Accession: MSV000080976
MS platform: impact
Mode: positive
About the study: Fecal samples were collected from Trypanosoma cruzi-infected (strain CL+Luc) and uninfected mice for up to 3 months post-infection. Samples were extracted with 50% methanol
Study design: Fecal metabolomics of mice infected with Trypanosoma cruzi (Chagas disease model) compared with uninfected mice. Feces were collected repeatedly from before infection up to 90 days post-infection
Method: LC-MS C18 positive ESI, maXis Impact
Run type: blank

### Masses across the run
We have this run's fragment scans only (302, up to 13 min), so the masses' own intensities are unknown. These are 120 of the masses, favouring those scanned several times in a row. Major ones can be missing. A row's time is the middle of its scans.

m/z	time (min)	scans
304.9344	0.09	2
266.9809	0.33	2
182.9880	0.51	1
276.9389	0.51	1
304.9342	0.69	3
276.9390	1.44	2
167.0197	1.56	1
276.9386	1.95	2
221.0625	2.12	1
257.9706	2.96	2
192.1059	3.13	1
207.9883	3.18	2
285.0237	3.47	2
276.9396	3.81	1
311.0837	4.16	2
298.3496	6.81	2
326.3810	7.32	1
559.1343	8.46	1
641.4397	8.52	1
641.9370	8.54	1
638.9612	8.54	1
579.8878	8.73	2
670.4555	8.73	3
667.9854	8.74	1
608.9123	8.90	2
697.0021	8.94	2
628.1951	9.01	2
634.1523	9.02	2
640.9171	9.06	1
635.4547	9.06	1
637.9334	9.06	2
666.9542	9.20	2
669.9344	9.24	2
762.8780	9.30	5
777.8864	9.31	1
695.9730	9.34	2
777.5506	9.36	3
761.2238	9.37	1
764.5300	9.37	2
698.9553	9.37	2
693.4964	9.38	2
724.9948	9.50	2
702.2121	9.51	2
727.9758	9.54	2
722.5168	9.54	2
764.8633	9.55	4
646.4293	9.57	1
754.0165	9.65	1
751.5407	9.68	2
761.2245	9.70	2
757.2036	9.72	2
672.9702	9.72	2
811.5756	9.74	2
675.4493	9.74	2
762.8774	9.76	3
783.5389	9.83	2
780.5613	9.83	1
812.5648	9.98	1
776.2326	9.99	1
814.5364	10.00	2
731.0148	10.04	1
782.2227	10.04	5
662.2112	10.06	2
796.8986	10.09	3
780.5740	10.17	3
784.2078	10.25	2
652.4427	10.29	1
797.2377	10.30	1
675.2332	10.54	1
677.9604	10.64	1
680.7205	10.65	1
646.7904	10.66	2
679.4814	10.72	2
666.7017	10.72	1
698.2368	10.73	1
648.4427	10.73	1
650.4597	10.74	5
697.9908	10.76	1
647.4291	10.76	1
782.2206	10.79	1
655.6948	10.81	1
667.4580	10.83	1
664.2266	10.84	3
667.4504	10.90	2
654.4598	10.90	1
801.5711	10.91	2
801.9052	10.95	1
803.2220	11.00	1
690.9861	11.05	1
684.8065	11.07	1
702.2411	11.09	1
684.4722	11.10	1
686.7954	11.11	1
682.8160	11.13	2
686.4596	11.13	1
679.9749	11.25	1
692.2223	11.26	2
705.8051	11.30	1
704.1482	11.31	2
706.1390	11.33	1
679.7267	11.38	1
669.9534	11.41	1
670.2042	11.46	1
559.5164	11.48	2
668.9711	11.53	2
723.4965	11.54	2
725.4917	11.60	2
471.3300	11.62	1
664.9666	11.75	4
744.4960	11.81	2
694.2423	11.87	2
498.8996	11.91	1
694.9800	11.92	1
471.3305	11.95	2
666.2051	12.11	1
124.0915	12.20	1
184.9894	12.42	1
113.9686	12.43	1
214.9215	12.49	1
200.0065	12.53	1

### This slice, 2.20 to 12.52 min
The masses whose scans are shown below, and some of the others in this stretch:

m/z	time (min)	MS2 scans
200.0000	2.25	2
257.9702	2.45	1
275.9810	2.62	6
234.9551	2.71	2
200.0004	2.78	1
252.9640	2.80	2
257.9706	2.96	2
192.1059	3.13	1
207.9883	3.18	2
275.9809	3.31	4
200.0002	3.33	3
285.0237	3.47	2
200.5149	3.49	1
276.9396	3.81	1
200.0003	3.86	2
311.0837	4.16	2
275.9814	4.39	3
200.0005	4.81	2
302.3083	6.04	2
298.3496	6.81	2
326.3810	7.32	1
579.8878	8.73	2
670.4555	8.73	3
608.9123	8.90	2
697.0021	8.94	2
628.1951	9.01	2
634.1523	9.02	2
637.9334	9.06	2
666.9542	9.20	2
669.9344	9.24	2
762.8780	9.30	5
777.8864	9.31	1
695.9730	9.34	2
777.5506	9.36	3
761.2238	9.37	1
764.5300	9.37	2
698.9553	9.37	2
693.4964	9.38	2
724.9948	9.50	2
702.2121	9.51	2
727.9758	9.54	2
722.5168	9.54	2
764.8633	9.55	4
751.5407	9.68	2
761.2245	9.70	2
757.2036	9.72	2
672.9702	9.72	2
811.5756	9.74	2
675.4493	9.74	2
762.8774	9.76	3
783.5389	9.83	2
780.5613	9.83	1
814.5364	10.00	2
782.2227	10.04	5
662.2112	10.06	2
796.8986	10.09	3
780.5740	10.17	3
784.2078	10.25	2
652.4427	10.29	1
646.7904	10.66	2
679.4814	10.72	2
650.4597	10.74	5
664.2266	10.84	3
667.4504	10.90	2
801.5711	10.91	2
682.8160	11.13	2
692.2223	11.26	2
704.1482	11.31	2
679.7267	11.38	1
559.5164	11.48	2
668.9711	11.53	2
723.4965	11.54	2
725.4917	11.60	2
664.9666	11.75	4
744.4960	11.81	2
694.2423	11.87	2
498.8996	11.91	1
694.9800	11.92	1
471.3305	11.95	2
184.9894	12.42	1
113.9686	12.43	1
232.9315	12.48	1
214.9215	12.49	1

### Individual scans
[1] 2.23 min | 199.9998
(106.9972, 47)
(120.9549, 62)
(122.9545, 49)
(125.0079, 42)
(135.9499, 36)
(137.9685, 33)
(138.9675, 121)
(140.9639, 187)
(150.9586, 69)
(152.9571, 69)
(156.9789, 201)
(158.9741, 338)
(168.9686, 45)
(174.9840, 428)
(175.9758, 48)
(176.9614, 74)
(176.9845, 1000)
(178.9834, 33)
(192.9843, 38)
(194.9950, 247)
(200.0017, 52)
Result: Reads as inorganic or metal-containing ion. Estimated probability 0.80.

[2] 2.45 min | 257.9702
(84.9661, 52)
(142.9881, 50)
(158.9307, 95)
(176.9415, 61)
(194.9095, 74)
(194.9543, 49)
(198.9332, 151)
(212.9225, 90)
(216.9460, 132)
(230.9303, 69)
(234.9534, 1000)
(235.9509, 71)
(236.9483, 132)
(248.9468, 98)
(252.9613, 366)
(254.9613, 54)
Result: Reads as inorganic or metal-containing ion. Estimated probability 0.80.

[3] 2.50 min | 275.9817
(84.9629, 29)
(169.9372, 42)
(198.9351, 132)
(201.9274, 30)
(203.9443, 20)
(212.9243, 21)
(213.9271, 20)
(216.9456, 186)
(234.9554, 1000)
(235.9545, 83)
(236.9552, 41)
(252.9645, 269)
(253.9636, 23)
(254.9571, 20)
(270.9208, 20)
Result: Reads as inorganic or metal-containing ion. Estimated probability 0.80.

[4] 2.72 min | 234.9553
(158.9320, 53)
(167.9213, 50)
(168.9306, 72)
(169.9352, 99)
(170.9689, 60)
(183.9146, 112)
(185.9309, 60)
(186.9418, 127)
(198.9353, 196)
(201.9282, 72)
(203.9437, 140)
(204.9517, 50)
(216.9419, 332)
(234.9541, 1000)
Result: Reads as inorganic or metal-containing ion. Estimated probability 0.80.

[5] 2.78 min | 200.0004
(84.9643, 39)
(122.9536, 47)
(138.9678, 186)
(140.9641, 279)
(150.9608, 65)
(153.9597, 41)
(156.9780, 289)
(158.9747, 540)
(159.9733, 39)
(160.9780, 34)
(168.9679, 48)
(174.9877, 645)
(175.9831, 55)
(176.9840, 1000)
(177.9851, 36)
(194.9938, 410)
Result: Reads as inorganic or metal-containing ion. Estimated probability 0.80.

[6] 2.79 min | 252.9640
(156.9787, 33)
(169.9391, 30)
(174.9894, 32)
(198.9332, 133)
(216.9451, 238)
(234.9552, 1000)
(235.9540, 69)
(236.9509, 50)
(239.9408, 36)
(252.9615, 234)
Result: Reads as inorganic or metal-containing ion. Estimated probability 0.80.

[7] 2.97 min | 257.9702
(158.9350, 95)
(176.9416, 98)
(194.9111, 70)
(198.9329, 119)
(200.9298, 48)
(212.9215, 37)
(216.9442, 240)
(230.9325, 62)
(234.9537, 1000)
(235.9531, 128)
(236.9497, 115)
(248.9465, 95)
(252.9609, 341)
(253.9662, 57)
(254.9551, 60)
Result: Reads as inorganic or metal-containing ion. Estimated probability 0.80.

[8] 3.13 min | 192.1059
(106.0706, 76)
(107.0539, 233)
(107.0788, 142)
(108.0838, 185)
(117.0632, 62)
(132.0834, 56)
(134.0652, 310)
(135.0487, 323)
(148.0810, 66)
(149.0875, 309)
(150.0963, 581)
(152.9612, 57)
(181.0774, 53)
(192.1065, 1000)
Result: Losses from the precursor: C2H2O to 150.0963. Candidate ion formulas, none certain: C8H18NO2S+, score 0.84. The first would be C8H17NO2S as [M+H]+. If C8H18NO2S+: peaks explained: 150.0963 C6H16NOS+, 148.0810 C6H14NOS+, 135.0487 C5H11O2S+, 134.0652 C5H12NOS+, 132.0834 C6H14NS+, 107.0539 C4H11OS+, 106.0706 C4H12NS+.

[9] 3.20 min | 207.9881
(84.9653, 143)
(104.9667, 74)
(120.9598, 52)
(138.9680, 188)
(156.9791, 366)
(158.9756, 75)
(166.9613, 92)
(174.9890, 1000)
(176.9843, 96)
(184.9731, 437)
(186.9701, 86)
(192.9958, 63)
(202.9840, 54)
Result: Reads as inorganic or metal-containing ion. Estimated probability 0.80.

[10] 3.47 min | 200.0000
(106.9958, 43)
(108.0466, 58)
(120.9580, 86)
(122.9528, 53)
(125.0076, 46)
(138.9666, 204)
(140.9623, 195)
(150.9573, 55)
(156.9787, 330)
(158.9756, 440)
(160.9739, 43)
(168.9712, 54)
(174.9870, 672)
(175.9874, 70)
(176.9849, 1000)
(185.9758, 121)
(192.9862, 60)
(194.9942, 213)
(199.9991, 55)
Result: Reads as inorganic or metal-containing ion. Estimated probability 0.80.

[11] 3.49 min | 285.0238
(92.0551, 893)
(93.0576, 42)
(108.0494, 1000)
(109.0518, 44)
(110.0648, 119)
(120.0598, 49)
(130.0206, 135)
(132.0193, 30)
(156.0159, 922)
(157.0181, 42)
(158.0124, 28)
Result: [M+H]+ of C10H9ClN4O2S, probably Sulfachloropyridazine, Nc1ccc(S(=O)(=O)Nc2ccc(Cl)nn2)cc1. Some main peaks are unassigned, so the spectrum may be mixed.

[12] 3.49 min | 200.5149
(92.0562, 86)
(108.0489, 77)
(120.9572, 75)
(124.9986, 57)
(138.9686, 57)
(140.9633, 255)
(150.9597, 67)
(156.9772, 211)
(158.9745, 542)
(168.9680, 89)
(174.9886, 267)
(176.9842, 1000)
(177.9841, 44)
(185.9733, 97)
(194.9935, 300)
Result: Reads as inorganic or metal-containing ion. Estimated probability 0.80.

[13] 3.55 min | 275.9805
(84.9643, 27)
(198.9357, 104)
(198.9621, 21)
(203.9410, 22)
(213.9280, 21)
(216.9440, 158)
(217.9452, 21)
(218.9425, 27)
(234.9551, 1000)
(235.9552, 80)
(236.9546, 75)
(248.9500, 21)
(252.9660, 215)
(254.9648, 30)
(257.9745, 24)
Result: Reads as inorganic or metal-containing ion. Estimated probability 0.80.

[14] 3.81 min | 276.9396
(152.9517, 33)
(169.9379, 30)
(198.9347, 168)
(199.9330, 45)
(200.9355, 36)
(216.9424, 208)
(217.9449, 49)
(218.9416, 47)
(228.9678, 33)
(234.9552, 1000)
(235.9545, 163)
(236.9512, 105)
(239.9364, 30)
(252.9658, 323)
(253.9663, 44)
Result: Reads as inorganic or metal-containing ion. Estimated probability 0.80.

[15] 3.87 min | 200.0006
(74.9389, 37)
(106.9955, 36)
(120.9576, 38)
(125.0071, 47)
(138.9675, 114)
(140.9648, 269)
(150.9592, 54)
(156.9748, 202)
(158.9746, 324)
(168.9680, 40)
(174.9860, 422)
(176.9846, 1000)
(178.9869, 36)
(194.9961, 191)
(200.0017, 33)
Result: Reads as inorganic or metal-containing ion. Estimated probability 0.80.

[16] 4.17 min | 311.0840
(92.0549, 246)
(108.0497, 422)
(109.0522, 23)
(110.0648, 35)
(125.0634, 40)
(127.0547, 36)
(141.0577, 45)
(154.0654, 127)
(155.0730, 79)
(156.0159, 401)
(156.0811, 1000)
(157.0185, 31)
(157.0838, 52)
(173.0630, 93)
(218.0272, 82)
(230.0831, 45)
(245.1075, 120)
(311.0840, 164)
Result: [M+H]+ of C12H14N4O4S, probably Sulfadimethoxine, COc1cc(NS(=O)(=O)c2ccc(N)cc2)nc(OC)n1. Estimated probability 0.77. Class: Benzene and substituted derivatives.
Structure candidates for C12H14N4O4S [M+H]+, most likely first: 77% Sulfadimethoxine, COc1cc(NS(=O)(=O)c2ccc(N)cc2)nc(OC)n1; 9% sulphamoprine, COc1cc(OC)nc(NS(=O)(=O)c2ccc(N)cc2)n1; 5% Sulfadoxine, COc1ncnc(NS(=O)(=O)c2ccc(N)cc2)c1OC; 9% not listed
Peak assignments: 311.0840 C12H15N4O4S+ precursor; 156.0811 C11H10N+; 108.0497 C3H10NOS+

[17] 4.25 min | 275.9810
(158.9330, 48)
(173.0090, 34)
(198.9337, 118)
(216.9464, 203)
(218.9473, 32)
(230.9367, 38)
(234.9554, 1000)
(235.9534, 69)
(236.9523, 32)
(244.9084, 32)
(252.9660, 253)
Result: Reads as inorganic or metal-containing ion. Estimated probability 0.80.

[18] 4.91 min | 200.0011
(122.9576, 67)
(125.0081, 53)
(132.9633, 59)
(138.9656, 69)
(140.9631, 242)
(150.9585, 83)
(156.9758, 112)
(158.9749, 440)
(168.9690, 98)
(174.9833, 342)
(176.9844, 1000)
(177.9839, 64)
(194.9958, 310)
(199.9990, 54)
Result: Reads as inorganic or metal-containing ion. Estimated probability 0.80.

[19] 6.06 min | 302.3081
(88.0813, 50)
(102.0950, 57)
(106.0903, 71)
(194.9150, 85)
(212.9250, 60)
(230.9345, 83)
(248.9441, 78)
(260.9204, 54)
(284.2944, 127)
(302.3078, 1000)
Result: Tentative composition C18H40NO2+.

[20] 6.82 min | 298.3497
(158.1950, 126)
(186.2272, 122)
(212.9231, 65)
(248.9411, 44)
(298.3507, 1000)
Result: Tentative composition C20H44N+.

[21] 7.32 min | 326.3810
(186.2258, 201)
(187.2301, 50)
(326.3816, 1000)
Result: Composition C22H48N+; not identified further. A better scan would help confirm this.

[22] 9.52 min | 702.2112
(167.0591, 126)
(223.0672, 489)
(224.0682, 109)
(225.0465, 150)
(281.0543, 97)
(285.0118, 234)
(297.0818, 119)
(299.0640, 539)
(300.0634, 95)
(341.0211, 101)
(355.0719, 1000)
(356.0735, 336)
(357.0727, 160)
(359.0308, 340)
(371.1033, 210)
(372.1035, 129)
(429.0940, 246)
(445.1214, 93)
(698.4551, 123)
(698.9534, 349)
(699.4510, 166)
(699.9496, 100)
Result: Reads as siloxane background ion. Estimated probability 0.95.

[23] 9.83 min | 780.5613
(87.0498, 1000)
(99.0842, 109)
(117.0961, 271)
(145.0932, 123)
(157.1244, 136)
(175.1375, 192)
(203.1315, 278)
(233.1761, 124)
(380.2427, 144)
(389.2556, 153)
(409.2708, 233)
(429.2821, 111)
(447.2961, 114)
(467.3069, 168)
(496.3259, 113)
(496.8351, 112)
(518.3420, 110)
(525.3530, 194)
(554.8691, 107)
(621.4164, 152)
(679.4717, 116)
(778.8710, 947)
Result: Composition C44H79NO8P+; not identified further. A better scan would help confirm this.

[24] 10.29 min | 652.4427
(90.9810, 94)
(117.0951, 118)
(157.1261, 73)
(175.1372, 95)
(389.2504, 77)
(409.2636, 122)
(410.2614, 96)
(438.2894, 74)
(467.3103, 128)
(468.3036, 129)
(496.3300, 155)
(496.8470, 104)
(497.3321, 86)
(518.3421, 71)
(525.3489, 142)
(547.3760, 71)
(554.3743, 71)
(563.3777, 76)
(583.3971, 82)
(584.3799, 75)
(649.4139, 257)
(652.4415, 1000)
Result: Losses from the precursor: C5H8 to 584.3799.

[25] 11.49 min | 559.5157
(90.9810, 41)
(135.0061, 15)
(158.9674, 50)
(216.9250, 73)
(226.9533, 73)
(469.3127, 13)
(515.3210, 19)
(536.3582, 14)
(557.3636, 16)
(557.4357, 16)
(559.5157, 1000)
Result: Reads as inorganic or metal-containing ion. Estimated probability 0.80.

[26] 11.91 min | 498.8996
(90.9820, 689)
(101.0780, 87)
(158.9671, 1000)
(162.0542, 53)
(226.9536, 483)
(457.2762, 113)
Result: Reads as salt cluster ion. Estimated probability 0.96.

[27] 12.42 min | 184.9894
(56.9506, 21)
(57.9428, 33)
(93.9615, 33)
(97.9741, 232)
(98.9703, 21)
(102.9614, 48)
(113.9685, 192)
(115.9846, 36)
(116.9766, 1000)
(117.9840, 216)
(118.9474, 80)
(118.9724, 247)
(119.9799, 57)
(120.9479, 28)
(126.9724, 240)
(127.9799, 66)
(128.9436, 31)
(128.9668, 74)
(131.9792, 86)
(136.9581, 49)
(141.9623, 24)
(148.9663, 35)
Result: Reads as inorganic or metal-containing ion. Estimated probability 0.80.

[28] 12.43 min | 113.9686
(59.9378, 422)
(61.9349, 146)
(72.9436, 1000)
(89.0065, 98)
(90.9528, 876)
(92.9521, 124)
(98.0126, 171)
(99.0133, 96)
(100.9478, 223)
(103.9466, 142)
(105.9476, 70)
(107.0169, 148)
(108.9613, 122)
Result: Reads as inorganic or metal-containing ion. Estimated probability 0.80.

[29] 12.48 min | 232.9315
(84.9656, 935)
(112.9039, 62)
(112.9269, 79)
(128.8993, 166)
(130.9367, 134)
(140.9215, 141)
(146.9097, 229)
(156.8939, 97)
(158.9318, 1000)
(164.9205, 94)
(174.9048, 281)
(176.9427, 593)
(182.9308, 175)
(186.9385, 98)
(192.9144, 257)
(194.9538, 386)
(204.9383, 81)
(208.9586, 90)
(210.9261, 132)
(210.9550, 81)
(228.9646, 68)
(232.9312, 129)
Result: Reads as inorganic or metal-containing ion. Estimated probability 0.80.

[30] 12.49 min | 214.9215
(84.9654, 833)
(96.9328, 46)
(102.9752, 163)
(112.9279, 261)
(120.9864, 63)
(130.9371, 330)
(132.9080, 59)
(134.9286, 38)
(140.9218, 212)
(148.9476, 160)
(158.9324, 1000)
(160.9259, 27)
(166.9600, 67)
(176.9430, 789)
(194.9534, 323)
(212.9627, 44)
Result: Reads as inorganic or metal-containing ion. Estimated probability 0.80.

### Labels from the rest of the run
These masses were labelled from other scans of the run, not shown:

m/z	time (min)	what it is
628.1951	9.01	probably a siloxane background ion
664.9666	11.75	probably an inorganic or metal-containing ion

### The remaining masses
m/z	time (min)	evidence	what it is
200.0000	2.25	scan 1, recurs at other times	probably an inorganic or metal-containing ion (perhaps background, or a peak's tail)
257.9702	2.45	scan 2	probably an inorganic or metal-containing ion
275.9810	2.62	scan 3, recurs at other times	probably an inorganic or metal-containing ion (perhaps background, or a peak's tail)
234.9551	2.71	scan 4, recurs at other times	probably an inorganic or metal-containing ion (perhaps background, or a peak's tail)
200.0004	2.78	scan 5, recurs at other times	probably an inorganic or metal-containing ion (perhaps background, or a peak's tail)
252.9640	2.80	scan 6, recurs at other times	probably an inorganic or metal-containing ion (perhaps background, or a peak's tail)
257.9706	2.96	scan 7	probably an inorganic or metal-containing ion
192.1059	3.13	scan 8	unlabelled
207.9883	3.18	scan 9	probably an inorganic or metal-containing ion
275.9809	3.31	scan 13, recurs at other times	probably an inorganic or metal-containing ion (perhaps background, or a peak's tail)
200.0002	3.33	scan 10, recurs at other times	probably an inorganic or metal-containing ion (perhaps background, or a peak's tail)
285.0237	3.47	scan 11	likely Sulfachloropyridazine, C10H9ClN4O2S [M+H]+ (the spectrum may be mixed), often an added standard
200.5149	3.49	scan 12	probably an inorganic or metal-containing ion
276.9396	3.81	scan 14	probably an inorganic or metal-containing ion
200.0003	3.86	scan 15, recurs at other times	probably an inorganic or metal-containing ion (perhaps background, or a peak's tail)
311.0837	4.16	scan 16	likely Sulfadimethoxine, C12H14N4O4S [M+H]+, often an added standard
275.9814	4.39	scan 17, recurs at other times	probably an inorganic or metal-containing ion (perhaps background, or a peak's tail)
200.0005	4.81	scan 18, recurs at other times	probably an inorganic or metal-containing ion (perhaps background, or a peak's tail)
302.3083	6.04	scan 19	tentatively C18H40NO2+
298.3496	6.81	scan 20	tentatively C20H44N+
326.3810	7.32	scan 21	probably C22H48N+
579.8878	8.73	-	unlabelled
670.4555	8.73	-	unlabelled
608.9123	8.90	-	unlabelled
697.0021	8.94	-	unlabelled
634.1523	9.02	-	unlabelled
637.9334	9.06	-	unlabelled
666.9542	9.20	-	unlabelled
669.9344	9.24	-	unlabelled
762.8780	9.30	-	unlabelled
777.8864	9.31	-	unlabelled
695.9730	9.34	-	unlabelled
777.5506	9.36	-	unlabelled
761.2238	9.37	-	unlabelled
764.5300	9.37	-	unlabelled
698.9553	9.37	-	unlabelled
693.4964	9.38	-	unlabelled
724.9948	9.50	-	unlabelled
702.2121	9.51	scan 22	probably a siloxane background ion
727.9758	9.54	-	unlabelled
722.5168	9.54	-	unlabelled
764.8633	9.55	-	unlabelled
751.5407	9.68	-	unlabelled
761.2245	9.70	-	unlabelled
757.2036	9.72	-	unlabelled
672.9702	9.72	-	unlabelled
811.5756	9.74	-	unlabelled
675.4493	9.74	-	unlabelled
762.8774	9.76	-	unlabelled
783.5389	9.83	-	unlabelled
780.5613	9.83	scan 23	probably C44H79NO8P+
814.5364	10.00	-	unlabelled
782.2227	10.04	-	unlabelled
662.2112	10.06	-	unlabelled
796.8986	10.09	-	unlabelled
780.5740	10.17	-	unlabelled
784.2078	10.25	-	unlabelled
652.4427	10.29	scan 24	unlabelled
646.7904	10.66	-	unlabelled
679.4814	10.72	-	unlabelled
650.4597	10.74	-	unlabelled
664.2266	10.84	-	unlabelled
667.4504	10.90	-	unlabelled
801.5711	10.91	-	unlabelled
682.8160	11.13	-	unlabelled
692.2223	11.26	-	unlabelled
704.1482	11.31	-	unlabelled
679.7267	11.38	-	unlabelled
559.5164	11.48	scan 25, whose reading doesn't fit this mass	unlabelled
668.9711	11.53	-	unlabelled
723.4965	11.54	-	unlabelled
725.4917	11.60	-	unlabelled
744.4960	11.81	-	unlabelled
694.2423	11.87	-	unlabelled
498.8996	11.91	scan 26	probably a salt cluster ion
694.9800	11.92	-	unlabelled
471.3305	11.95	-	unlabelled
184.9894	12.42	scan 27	probably an inorganic or metal-containing ion
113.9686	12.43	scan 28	probably an inorganic or metal-containing ion
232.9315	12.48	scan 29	probably an inorganic or metal-containing ion
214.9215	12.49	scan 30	probably an inorganic or metal-containing ion